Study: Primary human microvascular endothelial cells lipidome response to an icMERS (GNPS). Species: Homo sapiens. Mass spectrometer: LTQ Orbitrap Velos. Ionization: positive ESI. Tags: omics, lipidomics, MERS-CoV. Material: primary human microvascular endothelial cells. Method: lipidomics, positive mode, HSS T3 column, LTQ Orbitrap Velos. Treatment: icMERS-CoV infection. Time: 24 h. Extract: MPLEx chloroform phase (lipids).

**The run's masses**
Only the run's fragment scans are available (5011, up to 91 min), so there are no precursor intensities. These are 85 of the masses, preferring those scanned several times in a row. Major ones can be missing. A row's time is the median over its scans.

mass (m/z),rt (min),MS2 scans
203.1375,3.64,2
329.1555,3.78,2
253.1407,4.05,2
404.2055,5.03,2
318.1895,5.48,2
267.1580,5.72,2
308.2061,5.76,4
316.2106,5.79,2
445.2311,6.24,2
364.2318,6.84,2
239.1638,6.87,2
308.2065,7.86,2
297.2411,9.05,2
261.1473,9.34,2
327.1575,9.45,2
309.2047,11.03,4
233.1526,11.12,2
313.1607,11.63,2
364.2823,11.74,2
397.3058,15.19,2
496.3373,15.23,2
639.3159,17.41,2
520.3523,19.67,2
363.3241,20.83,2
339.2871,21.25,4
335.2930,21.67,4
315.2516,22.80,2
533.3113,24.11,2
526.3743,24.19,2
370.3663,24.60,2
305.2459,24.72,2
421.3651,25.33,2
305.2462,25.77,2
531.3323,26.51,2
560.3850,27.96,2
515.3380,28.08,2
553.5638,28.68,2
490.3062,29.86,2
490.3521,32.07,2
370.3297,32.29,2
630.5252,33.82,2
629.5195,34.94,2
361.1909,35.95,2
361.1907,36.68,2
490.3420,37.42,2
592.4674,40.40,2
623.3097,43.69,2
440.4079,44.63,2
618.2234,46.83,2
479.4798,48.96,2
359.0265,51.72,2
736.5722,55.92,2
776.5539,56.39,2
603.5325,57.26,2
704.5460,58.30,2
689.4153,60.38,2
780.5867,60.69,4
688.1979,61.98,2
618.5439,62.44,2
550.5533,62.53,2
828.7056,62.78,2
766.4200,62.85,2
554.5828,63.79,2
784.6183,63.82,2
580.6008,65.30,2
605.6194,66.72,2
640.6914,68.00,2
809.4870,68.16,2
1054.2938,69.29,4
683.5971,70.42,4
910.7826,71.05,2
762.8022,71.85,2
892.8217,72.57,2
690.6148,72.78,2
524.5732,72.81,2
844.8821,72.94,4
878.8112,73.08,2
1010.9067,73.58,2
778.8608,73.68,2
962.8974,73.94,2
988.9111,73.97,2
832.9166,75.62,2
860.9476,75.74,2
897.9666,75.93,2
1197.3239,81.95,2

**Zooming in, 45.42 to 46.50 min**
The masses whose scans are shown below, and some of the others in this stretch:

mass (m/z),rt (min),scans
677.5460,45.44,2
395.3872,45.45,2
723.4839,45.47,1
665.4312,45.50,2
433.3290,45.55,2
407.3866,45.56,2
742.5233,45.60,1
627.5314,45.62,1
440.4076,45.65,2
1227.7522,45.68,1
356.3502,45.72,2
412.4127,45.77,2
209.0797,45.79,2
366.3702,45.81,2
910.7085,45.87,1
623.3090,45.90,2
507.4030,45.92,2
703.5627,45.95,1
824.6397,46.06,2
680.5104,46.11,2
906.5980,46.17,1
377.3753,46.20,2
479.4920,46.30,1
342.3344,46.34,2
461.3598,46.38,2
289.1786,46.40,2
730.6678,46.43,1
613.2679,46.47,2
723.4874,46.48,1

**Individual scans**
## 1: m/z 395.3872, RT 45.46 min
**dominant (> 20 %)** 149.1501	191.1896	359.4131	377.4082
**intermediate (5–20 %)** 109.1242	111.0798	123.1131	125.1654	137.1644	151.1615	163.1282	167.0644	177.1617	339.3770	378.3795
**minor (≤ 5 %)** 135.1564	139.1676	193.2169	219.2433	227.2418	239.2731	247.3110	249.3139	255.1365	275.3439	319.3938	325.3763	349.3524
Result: Composition C26H51O2+; not identified further. A better scan would help confirm this. Much of the strong signal is not assigned to this ion.

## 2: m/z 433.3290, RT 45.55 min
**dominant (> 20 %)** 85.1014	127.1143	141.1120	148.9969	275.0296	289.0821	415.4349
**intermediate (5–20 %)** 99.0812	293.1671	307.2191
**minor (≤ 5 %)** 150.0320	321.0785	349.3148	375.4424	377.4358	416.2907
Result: Tentative composition C27H45O4+. Much of the strong signal is not assigned to this ion.

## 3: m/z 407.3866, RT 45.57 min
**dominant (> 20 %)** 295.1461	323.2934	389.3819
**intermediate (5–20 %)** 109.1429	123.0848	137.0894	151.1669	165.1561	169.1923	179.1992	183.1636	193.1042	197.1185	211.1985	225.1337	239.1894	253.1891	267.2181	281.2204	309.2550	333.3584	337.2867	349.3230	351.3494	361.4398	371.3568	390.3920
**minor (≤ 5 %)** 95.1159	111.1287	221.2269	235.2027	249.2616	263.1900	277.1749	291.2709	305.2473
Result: Composition C27H51O2+; not identified further. A better scan would help confirm this. Much of the strong signal is not assigned to this ion.

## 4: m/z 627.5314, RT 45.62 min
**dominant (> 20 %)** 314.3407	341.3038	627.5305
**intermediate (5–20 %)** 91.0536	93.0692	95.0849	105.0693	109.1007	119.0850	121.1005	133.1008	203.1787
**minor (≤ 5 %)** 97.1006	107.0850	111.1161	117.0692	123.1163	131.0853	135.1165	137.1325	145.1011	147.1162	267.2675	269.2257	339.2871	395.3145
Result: Composition C41H71O4+; not identified further. Much of the strong signal is not assigned to this ion.

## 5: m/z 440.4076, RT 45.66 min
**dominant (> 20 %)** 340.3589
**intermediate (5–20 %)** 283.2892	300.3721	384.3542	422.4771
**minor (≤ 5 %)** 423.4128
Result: Composition C27H54NO3+; not identified further. A better scan would help confirm this.

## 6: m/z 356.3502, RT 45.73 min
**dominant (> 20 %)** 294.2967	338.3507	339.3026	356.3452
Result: Tentative composition C22H46NO2+. Much of the strong signal is not assigned to this ion.

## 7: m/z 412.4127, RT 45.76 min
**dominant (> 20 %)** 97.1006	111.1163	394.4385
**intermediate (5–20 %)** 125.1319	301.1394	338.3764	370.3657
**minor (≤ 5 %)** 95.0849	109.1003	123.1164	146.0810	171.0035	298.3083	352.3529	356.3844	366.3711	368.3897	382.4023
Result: Tentative composition C26H54NO2+. A better scan would help confirm this.

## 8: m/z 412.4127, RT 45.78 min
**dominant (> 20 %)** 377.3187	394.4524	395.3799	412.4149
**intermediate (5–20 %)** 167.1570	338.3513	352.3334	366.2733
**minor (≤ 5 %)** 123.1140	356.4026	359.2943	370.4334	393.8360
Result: Tentative composition C26H54NO2+. A better scan would help confirm this. Much of the strong signal is not assigned to this ion.

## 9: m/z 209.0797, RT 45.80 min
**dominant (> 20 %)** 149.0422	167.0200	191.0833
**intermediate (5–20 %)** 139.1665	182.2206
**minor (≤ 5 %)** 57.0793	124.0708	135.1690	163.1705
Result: Tentative composition C11H13O4+. A better scan would help confirm this. Much of the strong signal is not assigned to this ion.

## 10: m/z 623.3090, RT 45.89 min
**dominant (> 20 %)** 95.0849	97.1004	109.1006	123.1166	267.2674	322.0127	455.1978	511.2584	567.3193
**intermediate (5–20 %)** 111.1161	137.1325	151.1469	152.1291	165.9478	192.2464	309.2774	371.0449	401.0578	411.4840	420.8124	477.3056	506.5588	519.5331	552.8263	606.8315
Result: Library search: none. Candidate ion formulas, none certain: C38H43N2O6+ 0.20. Small ions: 137.1325 C10H17+, 123.1166 C9H15+, 111.1161 C8H15+, 109.1006 C8H13+, 97.1004 C7H13+, 95.0849 C7H11+.

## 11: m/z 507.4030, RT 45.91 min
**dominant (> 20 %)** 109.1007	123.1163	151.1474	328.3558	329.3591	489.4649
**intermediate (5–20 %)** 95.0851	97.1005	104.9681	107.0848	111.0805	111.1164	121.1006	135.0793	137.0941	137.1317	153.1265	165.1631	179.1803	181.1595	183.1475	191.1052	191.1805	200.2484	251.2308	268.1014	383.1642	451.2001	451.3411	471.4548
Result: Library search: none. No formula scored well. Small ions: 165.1631 C12H21+, 153.1265 C10H17O+, 151.1474 C11H19+, 137.1317 C10H17+, 123.1163 C9H15+, 121.1006 C9H13+, 111.1164 C8H15+, 111.0805 C7H11O+, 109.1007 C8H13+, 107.0848 C8H11+, 97.1005 C7H13+, 95.0851 C7H11+.

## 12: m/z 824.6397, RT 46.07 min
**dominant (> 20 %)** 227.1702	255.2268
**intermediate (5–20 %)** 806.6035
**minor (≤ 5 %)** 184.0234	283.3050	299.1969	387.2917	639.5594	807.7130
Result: Composition C44H90NO12+; not identified further. A better scan would help confirm this. Much of the strong signal is not assigned to this ion.

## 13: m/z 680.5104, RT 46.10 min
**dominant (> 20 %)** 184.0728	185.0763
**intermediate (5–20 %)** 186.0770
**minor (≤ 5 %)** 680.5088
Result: Tentatively the lipid PC 28:0 (C36H72NO8P, [M+H]+). What was isolated is the M+2 isotope of that ion.

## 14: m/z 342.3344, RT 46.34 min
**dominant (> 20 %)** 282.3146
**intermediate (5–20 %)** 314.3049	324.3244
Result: C21H44NO2+; most likely C21H43NO2 as [M+H]+. No structure assigned.
Structure candidates for C21H43NO2 [M+H]+, most likely first:
- 3-(octadecylamino)propanoic acid, CCCCCCCCCCCCCCCCCCNCCC(=O)O (0.28)
- none of these (0.72)
Peak formulas, by exact mass:
- 324.3244: C21H42NO+ (H2O lost)
- 314.3049: C19H40NO2+ (C2H4 lost)
- 282.3146: C19H40N+ (C2H4O2 lost)

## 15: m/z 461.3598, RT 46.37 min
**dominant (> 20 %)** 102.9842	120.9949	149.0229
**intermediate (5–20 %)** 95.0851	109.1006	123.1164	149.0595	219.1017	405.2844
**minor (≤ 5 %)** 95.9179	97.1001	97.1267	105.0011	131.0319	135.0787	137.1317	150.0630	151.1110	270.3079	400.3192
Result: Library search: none. No formula scored well. Small ions: 123.1164 C9H15+, 109.1006 C8H13+, 95.0851 C7H11+.

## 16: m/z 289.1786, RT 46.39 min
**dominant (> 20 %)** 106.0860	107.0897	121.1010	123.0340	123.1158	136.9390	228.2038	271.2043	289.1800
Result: Tentative composition C18H25O3+. Another ion of the same compound would help confirm this.

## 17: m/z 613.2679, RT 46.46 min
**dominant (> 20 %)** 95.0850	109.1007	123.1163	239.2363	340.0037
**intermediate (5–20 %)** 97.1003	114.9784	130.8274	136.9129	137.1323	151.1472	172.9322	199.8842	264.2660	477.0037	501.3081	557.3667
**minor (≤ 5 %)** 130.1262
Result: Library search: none. No formula scored well. Small ions: 151.1472 C11H19+, 137.1323 C10H17+, 123.1163 C9H15+, 109.1007 C8H13+, 97.1003 C7H13+, 95.0850 C7H11+.

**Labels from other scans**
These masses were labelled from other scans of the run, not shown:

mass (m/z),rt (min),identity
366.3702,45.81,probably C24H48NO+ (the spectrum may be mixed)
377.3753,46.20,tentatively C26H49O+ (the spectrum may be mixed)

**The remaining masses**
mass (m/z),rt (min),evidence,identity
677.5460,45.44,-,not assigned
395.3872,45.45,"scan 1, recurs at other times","probably C26H51O2+ (the spectrum may be mixed) (perhaps background, or a peak's tail)"
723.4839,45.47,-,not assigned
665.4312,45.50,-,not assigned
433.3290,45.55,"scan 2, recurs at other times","tentatively C27H45O4+ (the spectrum may be mixed) (perhaps background, or a peak's tail)"
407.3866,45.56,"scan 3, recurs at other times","probably C27H51O2+ (the spectrum may be mixed) (perhaps background, or a peak's tail)"
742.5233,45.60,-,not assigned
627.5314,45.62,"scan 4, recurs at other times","probably C41H71O4+ (the spectrum may be mixed) (perhaps background, or a peak's tail)"
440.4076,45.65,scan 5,probably C27H54NO3+
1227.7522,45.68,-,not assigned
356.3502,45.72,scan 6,tentatively C22H46NO2+ (the spectrum may be mixed)
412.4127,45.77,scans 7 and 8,tentatively C26H54NO2+
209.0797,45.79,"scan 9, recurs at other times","tentatively C11H13O4+ (the spectrum may be mixed) (perhaps background, or a peak's tail)"
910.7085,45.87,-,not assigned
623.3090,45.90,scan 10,not assigned
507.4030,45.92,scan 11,not assigned
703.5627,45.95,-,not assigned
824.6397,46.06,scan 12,probably C44H90NO12+ (the spectrum may be mixed)
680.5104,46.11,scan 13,perhaps an isotope peak of C36H73NO8P+
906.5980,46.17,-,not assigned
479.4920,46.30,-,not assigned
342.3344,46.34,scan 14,probably C21H43NO2 [M+H]+
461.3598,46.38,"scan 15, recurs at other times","not assigned (perhaps background, or a peak's tail)"
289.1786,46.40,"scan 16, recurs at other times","tentatively C18H25O3+ (perhaps background, or a peak's tail)"
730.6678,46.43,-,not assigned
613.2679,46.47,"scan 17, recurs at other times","not assigned (perhaps background, or a peak's tail)"
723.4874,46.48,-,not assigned